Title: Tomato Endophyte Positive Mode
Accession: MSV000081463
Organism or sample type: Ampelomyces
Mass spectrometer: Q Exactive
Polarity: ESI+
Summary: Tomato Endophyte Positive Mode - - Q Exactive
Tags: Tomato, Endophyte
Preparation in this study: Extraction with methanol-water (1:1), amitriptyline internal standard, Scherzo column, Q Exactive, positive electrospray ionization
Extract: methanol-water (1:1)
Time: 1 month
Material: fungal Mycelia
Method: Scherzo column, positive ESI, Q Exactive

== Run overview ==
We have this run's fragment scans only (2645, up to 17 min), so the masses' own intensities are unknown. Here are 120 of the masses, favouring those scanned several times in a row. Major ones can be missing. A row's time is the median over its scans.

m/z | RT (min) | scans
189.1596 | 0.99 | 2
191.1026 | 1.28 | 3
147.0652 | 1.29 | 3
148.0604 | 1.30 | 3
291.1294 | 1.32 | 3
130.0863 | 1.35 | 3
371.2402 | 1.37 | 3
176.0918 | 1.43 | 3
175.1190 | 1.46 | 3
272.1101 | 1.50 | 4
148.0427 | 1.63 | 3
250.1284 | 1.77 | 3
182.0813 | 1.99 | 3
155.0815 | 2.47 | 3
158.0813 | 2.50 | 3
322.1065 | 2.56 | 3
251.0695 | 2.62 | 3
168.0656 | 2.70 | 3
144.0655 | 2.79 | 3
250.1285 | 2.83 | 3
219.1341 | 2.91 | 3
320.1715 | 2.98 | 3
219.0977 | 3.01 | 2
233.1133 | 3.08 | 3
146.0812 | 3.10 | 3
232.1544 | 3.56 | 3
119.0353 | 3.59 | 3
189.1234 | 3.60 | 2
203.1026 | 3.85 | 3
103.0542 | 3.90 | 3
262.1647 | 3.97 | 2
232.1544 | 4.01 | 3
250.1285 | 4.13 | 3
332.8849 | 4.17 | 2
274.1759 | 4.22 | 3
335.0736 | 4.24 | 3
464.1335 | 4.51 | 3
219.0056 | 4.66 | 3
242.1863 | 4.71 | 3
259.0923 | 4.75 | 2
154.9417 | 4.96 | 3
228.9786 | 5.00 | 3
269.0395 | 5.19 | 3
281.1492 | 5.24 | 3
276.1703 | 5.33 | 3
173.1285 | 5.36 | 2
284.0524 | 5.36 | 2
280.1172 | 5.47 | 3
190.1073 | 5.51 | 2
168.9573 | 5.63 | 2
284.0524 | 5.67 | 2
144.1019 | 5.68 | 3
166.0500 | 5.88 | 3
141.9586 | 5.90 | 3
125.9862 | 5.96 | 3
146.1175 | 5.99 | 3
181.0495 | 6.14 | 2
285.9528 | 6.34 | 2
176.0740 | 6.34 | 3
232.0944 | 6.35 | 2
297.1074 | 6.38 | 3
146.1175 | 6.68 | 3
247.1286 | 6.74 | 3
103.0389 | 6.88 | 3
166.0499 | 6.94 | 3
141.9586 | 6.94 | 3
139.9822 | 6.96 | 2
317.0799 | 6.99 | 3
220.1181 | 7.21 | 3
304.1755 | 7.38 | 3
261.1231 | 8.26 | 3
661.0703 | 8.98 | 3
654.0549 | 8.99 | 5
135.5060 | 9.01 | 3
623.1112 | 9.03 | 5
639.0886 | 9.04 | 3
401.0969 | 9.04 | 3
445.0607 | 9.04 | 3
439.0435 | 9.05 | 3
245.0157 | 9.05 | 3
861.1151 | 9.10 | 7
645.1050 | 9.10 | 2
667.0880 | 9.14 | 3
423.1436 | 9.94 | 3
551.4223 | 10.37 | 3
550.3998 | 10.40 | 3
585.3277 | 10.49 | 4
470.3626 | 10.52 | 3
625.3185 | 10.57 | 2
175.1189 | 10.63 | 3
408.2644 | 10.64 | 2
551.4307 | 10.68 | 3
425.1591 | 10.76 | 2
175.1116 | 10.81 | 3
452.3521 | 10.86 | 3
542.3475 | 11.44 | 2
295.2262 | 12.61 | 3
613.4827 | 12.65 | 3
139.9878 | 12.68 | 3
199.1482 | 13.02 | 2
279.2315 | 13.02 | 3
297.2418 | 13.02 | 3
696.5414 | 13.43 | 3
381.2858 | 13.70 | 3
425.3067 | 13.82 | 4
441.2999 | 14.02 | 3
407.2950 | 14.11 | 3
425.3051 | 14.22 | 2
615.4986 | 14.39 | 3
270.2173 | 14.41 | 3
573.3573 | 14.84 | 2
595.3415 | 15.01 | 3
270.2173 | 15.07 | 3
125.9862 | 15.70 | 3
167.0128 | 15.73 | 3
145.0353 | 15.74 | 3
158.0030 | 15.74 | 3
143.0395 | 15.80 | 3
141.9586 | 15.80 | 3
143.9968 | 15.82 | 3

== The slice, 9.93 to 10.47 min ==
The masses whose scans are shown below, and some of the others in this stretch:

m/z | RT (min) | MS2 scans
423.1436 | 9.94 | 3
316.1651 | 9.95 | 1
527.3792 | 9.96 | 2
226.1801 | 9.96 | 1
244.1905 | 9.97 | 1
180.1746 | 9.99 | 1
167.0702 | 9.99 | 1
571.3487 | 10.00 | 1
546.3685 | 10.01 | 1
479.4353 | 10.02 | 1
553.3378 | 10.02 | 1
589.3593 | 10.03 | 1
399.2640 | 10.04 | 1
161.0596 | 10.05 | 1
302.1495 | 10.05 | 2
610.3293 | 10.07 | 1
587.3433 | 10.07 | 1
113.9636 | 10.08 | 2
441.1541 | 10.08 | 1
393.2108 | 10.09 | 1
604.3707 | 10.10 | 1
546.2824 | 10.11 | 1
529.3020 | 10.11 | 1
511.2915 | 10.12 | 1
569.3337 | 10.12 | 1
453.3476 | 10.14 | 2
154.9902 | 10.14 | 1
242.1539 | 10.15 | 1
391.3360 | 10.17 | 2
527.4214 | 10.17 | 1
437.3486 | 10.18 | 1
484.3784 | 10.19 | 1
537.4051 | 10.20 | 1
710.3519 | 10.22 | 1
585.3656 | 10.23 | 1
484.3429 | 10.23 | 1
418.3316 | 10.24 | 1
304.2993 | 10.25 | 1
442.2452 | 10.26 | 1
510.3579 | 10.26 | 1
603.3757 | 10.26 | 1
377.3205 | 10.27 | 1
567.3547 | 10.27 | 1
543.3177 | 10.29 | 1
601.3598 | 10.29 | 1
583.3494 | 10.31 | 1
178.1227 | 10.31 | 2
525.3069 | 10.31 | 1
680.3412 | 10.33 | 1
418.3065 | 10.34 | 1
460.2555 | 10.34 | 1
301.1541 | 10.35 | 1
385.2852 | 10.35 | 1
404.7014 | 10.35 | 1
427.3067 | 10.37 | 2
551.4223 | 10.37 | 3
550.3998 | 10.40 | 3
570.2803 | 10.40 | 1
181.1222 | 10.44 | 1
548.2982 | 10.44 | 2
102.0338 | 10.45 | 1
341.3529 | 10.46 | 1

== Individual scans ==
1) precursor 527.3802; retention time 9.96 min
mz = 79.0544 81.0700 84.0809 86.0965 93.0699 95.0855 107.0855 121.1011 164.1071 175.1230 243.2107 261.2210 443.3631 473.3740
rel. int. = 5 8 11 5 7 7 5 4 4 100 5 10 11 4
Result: Ion formula probably C27H51N4O6+. This spectrum alone may not be enough to confirm it.
Annotated peaks:
79.0544 = C6H7+
81.0700 = C6H9+
84.0809 = C5H10N+
86.0965 = C5H12N+
93.0699 = C7H9+
95.0855 = C7H11+
107.0855 = C8H11+
121.1011 = C9H13+
164.1071 = C10H14NO+
175.1230 = C11H15N2+
243.2107 = C18H27+
261.2210 = C18H29O+
Possible structures for C27H50N4O6 [M+H]+ (probability):
CCC(=O)NCCCCCC(=O)NCCCCCC(=O)NCCCCCC(=O)NCCCCCC(=O)O (in silico): 0.12
something else: 0.88

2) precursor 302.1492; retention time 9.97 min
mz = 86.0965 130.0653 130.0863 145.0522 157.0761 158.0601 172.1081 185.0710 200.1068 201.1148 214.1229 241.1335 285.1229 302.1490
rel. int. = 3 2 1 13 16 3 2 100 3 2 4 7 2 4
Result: Reads as calcium adduct ion (CaC10H27N2O4Na+).

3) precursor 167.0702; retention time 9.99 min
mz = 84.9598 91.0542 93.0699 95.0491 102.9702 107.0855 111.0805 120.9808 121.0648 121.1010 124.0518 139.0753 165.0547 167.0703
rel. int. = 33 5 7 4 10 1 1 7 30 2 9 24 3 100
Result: Likely formula C9H10O3 ([M+H]+, ion C9H11O3+).
Annotated peaks:
91.0542 = C7H7+ (loss of C2H4O3)
93.0699 = C7H9+ (loss of C2H2O3)
95.0491 = C6H7O+ (loss of C3H4O2)
111.0805 = C7H11O+ (loss of C2O2)
121.0648 = C8H9O+ (loss of CH2O2)
124.0518 = C7H8O2+•
139.0753 = C8H11O2+ (loss of CO)
167.0703 = precursor
Possible structures for C9H10O3 [M+H]+ (probability):
4,6-Dihydroxy-2,3-dimethylbenzaldehyde, Cc1c(O)cc(O)c(C=O)c1C: 0.10
2,4-Dihydroxy-3,6-dimethylbenzaldehyde, Cc1cc(O)c(C)c(O)c1C=O: 0.08
something else: 0.82

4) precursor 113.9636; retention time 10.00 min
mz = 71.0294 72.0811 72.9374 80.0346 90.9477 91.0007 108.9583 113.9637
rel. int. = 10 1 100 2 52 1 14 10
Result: Reads as iron adduct ion (FeC2H4NO+).

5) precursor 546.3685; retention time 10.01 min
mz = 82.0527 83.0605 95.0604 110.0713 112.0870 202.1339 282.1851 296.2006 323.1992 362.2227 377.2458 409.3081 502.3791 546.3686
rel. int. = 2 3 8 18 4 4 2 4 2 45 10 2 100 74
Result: Precursor loses CO2 to 502.3791. Small ions: 110.0713 C5H8N3+, 95.0604 C5H7N2+. Commonly read as 110.0713 (histidine immonium), though other structures fit. Candidate ion formulas, none certain: C34H48N3O3+ 0.32.

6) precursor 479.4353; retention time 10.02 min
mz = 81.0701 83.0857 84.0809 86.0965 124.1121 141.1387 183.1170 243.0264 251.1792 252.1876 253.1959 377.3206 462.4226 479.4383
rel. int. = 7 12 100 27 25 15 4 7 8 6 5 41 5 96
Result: Candidate ion formulas, none certain: C33H55N2+ 0.59. Under C33H55N2+: fragment formulas: 377.3206 C28H41+, 253.1959 C19H25+, 251.1792 C19H23+, 183.1170 C14H15+, 141.1387 C8H17N2+, 124.1121 C8H14N+, 86.0965 C5H12N+, 84.0809 C5H10N+, 83.0857 C6H11+, 81.0701 C6H9+.

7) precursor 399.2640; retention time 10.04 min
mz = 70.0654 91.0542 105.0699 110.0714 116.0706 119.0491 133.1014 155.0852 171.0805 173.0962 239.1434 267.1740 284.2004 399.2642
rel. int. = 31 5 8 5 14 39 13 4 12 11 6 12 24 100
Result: Best formula C24H34N2O3 as [M+H]+; not identified further.
Annotated peaks:
70.0654 = C4H8N+
91.0542 = C7H7+
105.0699 = C8H9+
116.0706 = C5H10NO2+
119.0491 = C8H7O+
133.1014 = C10H13+
155.0852 = C12H11+
171.0805 = C12H11O+
173.0962 = C12H13O+
239.1434 = C17H19O+
267.1740 = C19H23O+
284.2004 = C19H26NO+
399.2642 = precursor

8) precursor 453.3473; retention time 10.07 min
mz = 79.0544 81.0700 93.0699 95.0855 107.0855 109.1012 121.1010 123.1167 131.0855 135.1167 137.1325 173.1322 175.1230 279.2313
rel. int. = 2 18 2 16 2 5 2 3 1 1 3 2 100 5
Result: Ion formula probably C29H45N2O2+.
Annotated peaks:
81.0700 = C6H9+
95.0855 = C7H11+
109.1012 = C8H13+
175.1230 = C11H15N2+
279.2313 = C18H31O2+

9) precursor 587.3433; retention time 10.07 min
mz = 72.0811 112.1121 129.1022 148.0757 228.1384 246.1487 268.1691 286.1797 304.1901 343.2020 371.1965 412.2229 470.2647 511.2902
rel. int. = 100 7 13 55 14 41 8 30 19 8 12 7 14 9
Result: Likely formula C31H46N4O7 ([M+H]+, ion C31H47N4O7+).
Annotated peaks:
72.0811 = C4H10N+
112.1121 = C7H14N+
129.1022 = C6H13N2O+
148.0757 = C9H10NO+
228.1384 = C15H18NO+
246.1487 = C15H20NO2+
268.1691 = C18H22NO+
286.1797 = C18H24NO2+
304.1901 = C18H26NO3+
343.2020 = C20H27N2O3+
371.1965 = C21H27N2O4+
412.2229 = C23H30N3O4+
470.2647 = C26H36N3O5+
511.2902 = C28H39N4O5+ (loss of C3H8O2)

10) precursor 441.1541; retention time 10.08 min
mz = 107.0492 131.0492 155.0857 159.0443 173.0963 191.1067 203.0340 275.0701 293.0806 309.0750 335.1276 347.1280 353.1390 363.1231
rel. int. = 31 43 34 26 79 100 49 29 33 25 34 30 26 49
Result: Reads as calcium adduct ion (CaC16H30N2O8Na+).

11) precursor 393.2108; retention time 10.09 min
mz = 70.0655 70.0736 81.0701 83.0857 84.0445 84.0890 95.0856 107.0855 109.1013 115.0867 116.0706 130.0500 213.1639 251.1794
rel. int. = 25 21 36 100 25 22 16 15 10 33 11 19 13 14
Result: Small ions: 130.0500 C5H8NO3+, 116.0706 C5H10NO2+, 115.0867 C5H11N2O+, 109.1013 C8H13+, 107.0855 C8H11+, 95.0856 C7H11+, 84.0445 C4H6NO+, 83.0857 C6H11+, 81.0701 C6H9+, 70.0655 C4H8N+. Commonly read as 84.0445 (glutamate or glutamine fragment), 70.0655 (proline immonium), though other structures fit.

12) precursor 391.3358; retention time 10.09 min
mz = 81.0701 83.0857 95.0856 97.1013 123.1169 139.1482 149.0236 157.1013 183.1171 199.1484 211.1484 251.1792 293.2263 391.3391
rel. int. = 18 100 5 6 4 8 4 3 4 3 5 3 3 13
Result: Ion formula probably C29H43+.
Annotated peaks:
81.0701 = C6H9+
83.0857 = C6H11+
95.0856 = C7H11+
97.1013 = C7H13+
139.1482 = C10H19+
183.1171 = C14H15+
211.1484 = C16H19+
391.3391 = precursor

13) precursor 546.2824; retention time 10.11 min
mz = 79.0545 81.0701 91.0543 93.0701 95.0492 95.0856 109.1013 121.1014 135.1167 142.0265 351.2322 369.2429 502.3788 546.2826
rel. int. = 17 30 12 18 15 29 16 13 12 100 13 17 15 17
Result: Likely formula C26H44NO9P ([M+H]+, ion C26H45NO9P+).
Annotated peaks:
79.0545 = C6H7+
81.0701 = C6H9+
91.0543 = C7H7+
93.0701 = C7H9+
95.0492 = C6H7O+
95.0856 = C7H11+
109.1013 = C8H13+
121.1014 = C9H13+
135.1167 = C10H15+
142.0265 = C2H9NO4P+
351.2322 = C24H31O2+
369.2429 = C24H33O3+
546.2826 = precursor

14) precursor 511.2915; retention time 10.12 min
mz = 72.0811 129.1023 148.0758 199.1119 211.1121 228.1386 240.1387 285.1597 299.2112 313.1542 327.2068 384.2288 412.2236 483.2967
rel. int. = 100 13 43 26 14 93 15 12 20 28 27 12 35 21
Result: Likely formula C28H38N4O5 ([M+H]+, ion C28H39N4O5+). Likely class: Carboxylic acids and derivatives.
Annotated peaks:
72.0811 = C4H10N+
129.1023 = C6H13N2O+
148.0758 = C9H10NO+
199.1119 = C14H15O+
211.1121 = C15H15O+
228.1386 = C15H18NO+
240.1387 = C16H18NO+
285.1597 = C17H21N2O2+
299.2112 = C19H27N2O+
313.1542 = C18H21N2O3+
327.2068 = C20H27N2O2+
384.2288 = C22H30N3O3+
412.2236 = C23H30N3O4+ (loss of C5H9NO)
483.2967 = C27H39N4O4+ (loss of CO)

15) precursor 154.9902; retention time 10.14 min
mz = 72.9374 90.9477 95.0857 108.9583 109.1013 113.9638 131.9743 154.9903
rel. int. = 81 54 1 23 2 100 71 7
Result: Reads as inorganic or metal-containing ion.

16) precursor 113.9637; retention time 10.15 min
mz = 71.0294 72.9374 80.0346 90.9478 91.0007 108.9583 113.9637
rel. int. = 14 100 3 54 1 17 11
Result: Reads as iron adduct ion (FeC2H4NO+).

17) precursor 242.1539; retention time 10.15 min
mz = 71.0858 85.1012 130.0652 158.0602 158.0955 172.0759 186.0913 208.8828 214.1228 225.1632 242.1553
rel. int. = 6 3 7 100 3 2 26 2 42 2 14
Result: Composition C16H20NO+; not identified further.
Annotated peaks:
71.0858 = C5H11+
130.0652 = C9H8N+
158.0602 = C10H8NO+ (loss of C6H12)
186.0913 = C12H12NO+ (loss of C4H8)
214.1228 = C14H16NO+ (loss of C2H4)
242.1553 = precursor

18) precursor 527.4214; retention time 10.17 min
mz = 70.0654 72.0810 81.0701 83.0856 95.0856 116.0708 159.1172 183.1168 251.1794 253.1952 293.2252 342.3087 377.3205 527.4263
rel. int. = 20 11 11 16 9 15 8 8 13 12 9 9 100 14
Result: Candidate ion formulas, none certain: C33H55N2O3+ 0.75. The first would be C33H54N2O3 as [M+H]+. Under C33H55N2O3+: fragment formulas: 377.3205 C28H41+, 293.2252 C22H29+, 253.1952 C19H25+, 251.1794 C19H23+, 183.1168 C14H15+, 159.1172 C12H15+, 116.0708 C5H10NO2+, 95.0856 C7H11+, 83.0856 C6H11+, 81.0701 C6H9+, 72.0810 C4H10N+, 70.0654 C4H8N+.

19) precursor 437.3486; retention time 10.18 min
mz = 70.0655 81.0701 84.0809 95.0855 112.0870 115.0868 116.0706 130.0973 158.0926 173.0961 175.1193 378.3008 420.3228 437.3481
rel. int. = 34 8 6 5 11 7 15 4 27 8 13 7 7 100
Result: Likely formula C24H44N4O3 ([M+H]+, ion C24H45N4O3+). Likely class: Carboxylic acids and derivatives.
Annotated peaks:
70.0655 = C4H8N+
81.0701 = C6H9+
84.0809 = C5H10N+
95.0855 = C7H11+
112.0870 = C5H10N3+
115.0868 = C5H11N2O+
116.0706 = C5H10NO2+
130.0973 = C5H12N3O+
158.0926 = C6H12N3O2+
173.0961 = C12H13O+
175.1193 = C6H15N4O2+
378.3008 = C23H40NO3+ (loss of CH5N3)
420.3228 = C24H42N3O3+ (loss of NH3)
437.3481 = precursor

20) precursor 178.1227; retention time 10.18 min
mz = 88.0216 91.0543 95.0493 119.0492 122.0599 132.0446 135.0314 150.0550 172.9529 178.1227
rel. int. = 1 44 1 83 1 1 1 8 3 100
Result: Composition C11H16NO+; not identified further.
Annotated peaks:
91.0543 = C7H7+ (loss of C4H9NO)
119.0492 = C8H7O+ (loss of C3H9N)
178.1227 = precursor
Possible structures for C11H16NO [M]+ (probability):
[(E)-2-(4-hydroxyphenyl)ethenyl]-trimethylazanium, C[N+](C)(C)C=Cc1ccc(O)cc1: 0.12
trimethyl(phenacyl)azanium, C[N+](C)(C)CC(=O)c1ccccc1: 0.10
trimethyl-(4-methylbenzoyl)azanium, Cc1ccc(C(=O)[N+](C)(C)C)cc1: 0.06
(2-formylphenyl)methyl-trimethylazanium, C[N+](C)(C)Cc1ccccc1C=O: 0.05
something else: 0.67

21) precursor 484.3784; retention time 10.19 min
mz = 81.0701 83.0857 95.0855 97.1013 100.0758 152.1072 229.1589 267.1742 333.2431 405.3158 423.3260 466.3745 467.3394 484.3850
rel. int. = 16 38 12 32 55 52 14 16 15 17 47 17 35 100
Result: Candidate ion formulas, none certain: C31H50NO3+ 0.85. Under C31H50NO3+: assigned product ions: 423.3260 C29H43O2+, 405.3158 C29H41O+, 333.2431 C21H33O3+, 267.1742 C19H23O+, 229.1589 C16H21O+, 152.1072 C9H14NO+, 100.0758 C5H10NO+, 97.1013 C7H13+, 95.0855 C7H11+, 83.0857 C6H11+, 81.0701 C6H9+.

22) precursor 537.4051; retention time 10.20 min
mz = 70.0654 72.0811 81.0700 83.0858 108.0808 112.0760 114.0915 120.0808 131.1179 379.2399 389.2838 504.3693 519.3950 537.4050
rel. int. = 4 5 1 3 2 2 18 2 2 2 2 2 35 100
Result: Likely formula C34H52N2O3 ([M+H]+, ion C34H53N2O3+).
Annotated peaks:
70.0654 = C4H8N+
72.0811 = C4H10N+
81.0700 = C6H9+
83.0858 = C6H11+
108.0808 = C7H10N+
112.0760 = C6H10NO+
114.0915 = C6H12NO+
120.0808 = C8H10N+
131.1179 = C6H15N2O+
379.2399 = C24H31N2O2+
389.2838 = C28H37O+
519.3950 = C34H51N2O2+ (loss of H2O)
537.4050 = precursor

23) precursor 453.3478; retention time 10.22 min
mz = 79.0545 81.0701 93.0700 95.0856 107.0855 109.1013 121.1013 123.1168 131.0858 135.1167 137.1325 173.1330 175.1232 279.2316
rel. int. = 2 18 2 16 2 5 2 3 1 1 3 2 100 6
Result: Ion formula probably C29H45N2O2+.
Annotated peaks:
81.0701 = C6H9+
95.0856 = C7H11+
109.1013 = C8H13+
175.1232 = C11H15N2+
279.2316 = C18H31O2+

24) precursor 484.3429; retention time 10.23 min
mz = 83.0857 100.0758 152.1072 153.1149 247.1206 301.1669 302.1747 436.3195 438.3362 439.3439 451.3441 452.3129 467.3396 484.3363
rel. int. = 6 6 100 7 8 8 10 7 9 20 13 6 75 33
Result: Ion formula probably C30H46NO4+.
Annotated peaks:
83.0857 = C6H11+
100.0758 = C5H10NO+
152.1072 = C9H14NO+
302.1747 = C18H24NO3+
436.3195 = C29H42NO2+ (loss of CH4O2)
438.3362 = C29H44NO2+ (loss of CH2O2)
439.3439 = C29H45NO2+•
467.3396 = C30H45NO3+•

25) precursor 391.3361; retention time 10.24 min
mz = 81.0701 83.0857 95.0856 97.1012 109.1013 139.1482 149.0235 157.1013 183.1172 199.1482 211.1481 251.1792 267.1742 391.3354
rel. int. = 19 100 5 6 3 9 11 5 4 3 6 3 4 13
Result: Ion formula probably C29H43+.
Annotated peaks:
81.0701 = C6H9+
83.0857 = C6H11+
95.0856 = C7H11+
97.1012 = C7H13+
139.1482 = C10H19+
157.1013 = C12H13+
183.1172 = C14H15+
211.1481 = C16H19+
391.3354 = precursor

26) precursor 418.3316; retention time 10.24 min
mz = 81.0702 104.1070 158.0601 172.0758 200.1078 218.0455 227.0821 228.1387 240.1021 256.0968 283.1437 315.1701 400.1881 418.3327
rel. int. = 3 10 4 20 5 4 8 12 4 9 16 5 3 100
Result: Ion formula probably C26H44NO3+.
Annotated peaks:
81.0702 = C6H9+
104.1070 = C5H14NO+
158.0601 = C10H8NO+
172.0758 = C11H10NO+
200.1078 = C13H14NO+
228.1387 = C15H18NO+
418.3327 = precursor

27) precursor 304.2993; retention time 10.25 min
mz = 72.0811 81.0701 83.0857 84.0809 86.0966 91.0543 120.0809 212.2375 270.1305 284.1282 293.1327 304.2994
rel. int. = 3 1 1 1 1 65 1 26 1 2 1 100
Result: [M]+ of C21H38N: Benzododecinium, CCCCCCCCCCCC[N+](C)(C)Cc1ccccc1, or an isomer much like it. Likely class: Benzene and substituted derivatives.
Annotated peaks:
91.0543 = C7H7+
212.2375 = C14H30N+ (loss of C7H8)
304.2994 = precursor

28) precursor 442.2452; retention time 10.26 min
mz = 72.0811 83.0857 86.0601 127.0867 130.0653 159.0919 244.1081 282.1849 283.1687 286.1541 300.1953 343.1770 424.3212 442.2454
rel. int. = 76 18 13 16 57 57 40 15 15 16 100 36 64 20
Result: Small ions: 159.0919 C10H11N2+, 130.0653 C9H8N+, 127.0867 C6H11N2O+, 86.0601 C4H8NO+, 83.0857 C6H11+, 72.0811 C4H10N+. Commonly read as 159.0919 (tryptophan immonium), 130.0653 (indole methylene), though other structures fit.

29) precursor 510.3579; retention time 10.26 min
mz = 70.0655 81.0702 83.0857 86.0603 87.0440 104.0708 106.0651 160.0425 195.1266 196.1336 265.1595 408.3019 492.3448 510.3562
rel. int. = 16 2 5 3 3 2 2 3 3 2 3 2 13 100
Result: Ion formula probably C32H48NO4+.
Annotated peaks:
70.0655 = C4H8N+
81.0702 = C6H9+
83.0857 = C6H11+
86.0603 = C4H8NO+
87.0440 = C4H7O2+
104.0708 = C4H10NO2+
106.0651 = C7H8N+
196.1336 = C11H18NO2+
265.1595 = C19H21O+
408.3019 = C28H40O2+•
510.3562 = precursor

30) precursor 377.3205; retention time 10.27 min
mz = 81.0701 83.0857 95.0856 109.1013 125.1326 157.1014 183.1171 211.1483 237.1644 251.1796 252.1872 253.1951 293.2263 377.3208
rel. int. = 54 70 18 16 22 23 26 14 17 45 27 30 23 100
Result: Composition C28H41+; not identified further. Likely class: Steroids and steroid derivatives.
Annotated peaks:
81.0701 = C6H9+
83.0857 = C6H11+
95.0856 = C7H11+
109.1013 = C8H13+
125.1326 = C9H17+
157.1014 = C12H13+
183.1171 = C14H15+
211.1483 = C16H19+
237.1644 = C18H21+
251.1796 = C19H23+
252.1872 = C19H24+•
253.1951 = C19H25+
293.2263 = C22H29+ (loss of C6H12)
377.3208 = precursor
Possible structures (probability):
CC(C)C(C)C=CC(C)C1CCC2C3=CC=C4C=CCCC4(C)C3=CCC21C as [M+H]+: 0.10
1alpha-hydroxyvitamin D2, C=C1C(=CC=C2CCCC3(C)C2CCC3C(C)C=CC(C)C(C)C)CC(O)CC1O as [M+H-2H2O]+: 0.03
something else: 0.87

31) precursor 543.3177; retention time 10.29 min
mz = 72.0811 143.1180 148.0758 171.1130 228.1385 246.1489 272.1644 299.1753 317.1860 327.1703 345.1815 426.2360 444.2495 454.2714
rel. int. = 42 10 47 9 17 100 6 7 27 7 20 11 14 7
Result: Likely formula C29H42N4O6 ([M+H]+, ion C29H43N4O6+). Likely class: Carboxylic acids and derivatives.
Annotated peaks:
72.0811 = C4H10N+
143.1180 = C7H15N2O+
148.0758 = C9H10NO+
171.1130 = C8H15N2O2+
228.1385 = C15H18NO+
246.1489 = C15H20NO2+
272.1644 = C17H22NO2+
299.1753 = C18H23N2O2+
317.1860 = C18H25N2O3+
327.1703 = C19H23N2O3+
345.1815 = C19H25N2O4+
444.2495 = C24H34N3O5+ (loss of C5H9NO)
454.2714 = C26H36N3O4+ (loss of C3H7NO2)

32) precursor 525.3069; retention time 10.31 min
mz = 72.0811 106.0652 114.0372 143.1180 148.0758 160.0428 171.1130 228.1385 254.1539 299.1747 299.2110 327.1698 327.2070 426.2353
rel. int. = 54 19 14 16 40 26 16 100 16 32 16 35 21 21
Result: Elutes with scan 31, and the two masses fit one molecule, C29H42N4O6, as [M+H]+ there and [M+H-H2O]+ here. That would make the ion C29H41N4O5+.
Annotated peaks:
72.0811 = C4H10N+
106.0652 = C7H8N+
143.1180 = C7H15N2O+
148.0758 = C9H10NO+
171.1130 = C8H15N2O2+
228.1385 = C15H18NO+
254.1539 = C17H20NO+
299.1747 = C18H23N2O2+
299.2110 = C19H27N2O+
327.1698 = C19H23N2O3+
327.2070 = C20H27N2O2+

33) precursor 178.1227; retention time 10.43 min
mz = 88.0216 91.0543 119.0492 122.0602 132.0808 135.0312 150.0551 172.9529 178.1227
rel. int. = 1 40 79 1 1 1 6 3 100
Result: Composition C11H16NO+; not identified further.
Annotated peaks:
91.0543 = C7H7+ (loss of C4H9NO)
119.0492 = C8H7O+ (loss of C3H9N)
178.1227 = precursor
Possible structures for C11H16NO [M]+ (probability):
[(E)-2-(4-hydroxyphenyl)ethenyl]-trimethylazanium, C[N+](C)(C)C=Cc1ccc(O)cc1: 0.12
trimethyl(phenacyl)azanium, C[N+](C)(C)CC(=O)c1ccccc1: 0.10
trimethyl-(4-methylbenzoyl)azanium, Cc1ccc(C(=O)[N+](C)(C)C)cc1: 0.06
(2-formylphenyl)methyl-trimethylazanium, C[N+](C)(C)Cc1ccccc1C=O: 0.05
something else: 0.67

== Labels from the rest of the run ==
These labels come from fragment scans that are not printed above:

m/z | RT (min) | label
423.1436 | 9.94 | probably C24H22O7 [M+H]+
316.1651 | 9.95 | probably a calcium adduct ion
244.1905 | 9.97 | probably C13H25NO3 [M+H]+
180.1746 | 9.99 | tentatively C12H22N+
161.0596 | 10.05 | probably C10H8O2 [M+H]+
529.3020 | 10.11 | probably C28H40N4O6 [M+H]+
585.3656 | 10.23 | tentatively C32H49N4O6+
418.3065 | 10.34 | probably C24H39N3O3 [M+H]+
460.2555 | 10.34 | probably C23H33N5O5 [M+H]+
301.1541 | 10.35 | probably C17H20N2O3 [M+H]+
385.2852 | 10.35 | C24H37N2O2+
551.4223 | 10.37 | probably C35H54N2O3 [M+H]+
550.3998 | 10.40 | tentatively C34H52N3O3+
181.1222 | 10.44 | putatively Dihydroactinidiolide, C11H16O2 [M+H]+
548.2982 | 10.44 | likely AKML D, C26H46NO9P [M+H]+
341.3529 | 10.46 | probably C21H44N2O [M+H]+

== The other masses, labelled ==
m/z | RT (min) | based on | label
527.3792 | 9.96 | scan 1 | tentatively C27H51N4O6+
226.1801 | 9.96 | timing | probably [M+H-H2O]+ of the molecule that gives 244.1905 (C13H25NO3)
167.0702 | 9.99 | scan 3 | probably C9H10O3 [M+H]+
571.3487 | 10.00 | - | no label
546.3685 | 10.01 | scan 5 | no label
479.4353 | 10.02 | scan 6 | no label
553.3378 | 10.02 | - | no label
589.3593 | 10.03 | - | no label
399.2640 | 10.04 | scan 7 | probably C24H34N2O3 [M+H]+
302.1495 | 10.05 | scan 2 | probably a calcium adduct ion
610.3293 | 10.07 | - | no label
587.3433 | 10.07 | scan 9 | probably C31H46N4O7 [M+H]+
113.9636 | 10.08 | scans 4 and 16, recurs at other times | probably an iron adduct ion (perhaps background, or a peak's tail)
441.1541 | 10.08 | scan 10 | probably a calcium adduct ion
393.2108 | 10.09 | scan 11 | no label
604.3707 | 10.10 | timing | probably [M+NH4]+ of the molecule that gives 587.3433 (C31H46N4O7)
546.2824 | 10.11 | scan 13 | probably C26H44NO9P [M+H]+
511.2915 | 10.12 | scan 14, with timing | probably [M+H-H2O]+ of the molecule that gives 529.3020 (C28H40N4O6)
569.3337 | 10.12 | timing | probably [M+H-H2O]+ of the molecule that gives 587.3433 (C31H46N4O7)
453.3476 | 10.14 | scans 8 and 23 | tentatively C29H45N2O2+
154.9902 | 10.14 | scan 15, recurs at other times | probably an inorganic or metal-containing ion (perhaps background, or a peak's tail)
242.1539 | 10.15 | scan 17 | C16H20NO+
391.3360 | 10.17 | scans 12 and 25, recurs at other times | tentatively C29H43+ (perhaps background, or a peak's tail)
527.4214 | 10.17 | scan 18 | no label
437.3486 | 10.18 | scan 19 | probably C24H44N4O3 [M+H]+
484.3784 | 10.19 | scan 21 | no label
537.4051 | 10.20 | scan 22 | probably C34H52N2O3 [M+H]+
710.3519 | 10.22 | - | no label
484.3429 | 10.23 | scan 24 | tentatively C30H46NO4+
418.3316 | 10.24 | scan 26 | tentatively C26H44NO3+
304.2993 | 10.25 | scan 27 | Benzododecinium or an isomer, C21H38N [M]+, usually a lab contaminant
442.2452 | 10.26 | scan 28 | no label
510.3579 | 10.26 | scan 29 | tentatively C32H48NO4+
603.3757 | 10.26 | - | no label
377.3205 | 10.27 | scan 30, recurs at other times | C28H41+ (perhaps background, or a peak's tail)
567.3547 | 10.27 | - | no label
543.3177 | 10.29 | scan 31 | probably C29H42N4O6 [M+H]+
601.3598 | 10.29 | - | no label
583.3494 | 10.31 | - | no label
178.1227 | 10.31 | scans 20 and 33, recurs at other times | C11H16NO+ (perhaps background, or a peak's tail)
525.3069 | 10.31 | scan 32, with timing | probably [M+H-H2O]+ of the molecule that gives 543.3177 (C29H42N4O6)
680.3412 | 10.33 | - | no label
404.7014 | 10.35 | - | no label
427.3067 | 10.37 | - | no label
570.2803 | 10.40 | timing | probably [M+Na]+ of the molecule that gives 548.2982 (likely AKML D)
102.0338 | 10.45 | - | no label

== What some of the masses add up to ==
- At 9.97 min, 2 masses probably come from one molecule, C13H25NO3: 244.1905 [M+H]+ and 226.1801 [M+H-H2O]+.
- At 10.07 min, 3 masses probably come from one molecule, C31H46N4O7: 587.3433 [M+H]+, 604.3707 [M+NH4]+ and 569.3337 [M+H-H2O]+.
- At 10.11 min, 2 masses probably come from one molecule, C28H40N4O6: 529.3020 [M+H]+ and 511.2915 [M+H-H2O]+.
- At 10.29 min, 2 masses probably come from one molecule, C29H42N4O6: 543.3177 [M+H]+ and 525.3069 [M+H-H2O]+.
- At 10.44 min, 2 masses probably come from one molecule, likely AKML D (C26H46NO9P): 548.2982 [M+H]+ and 570.2803 [M+Na]+.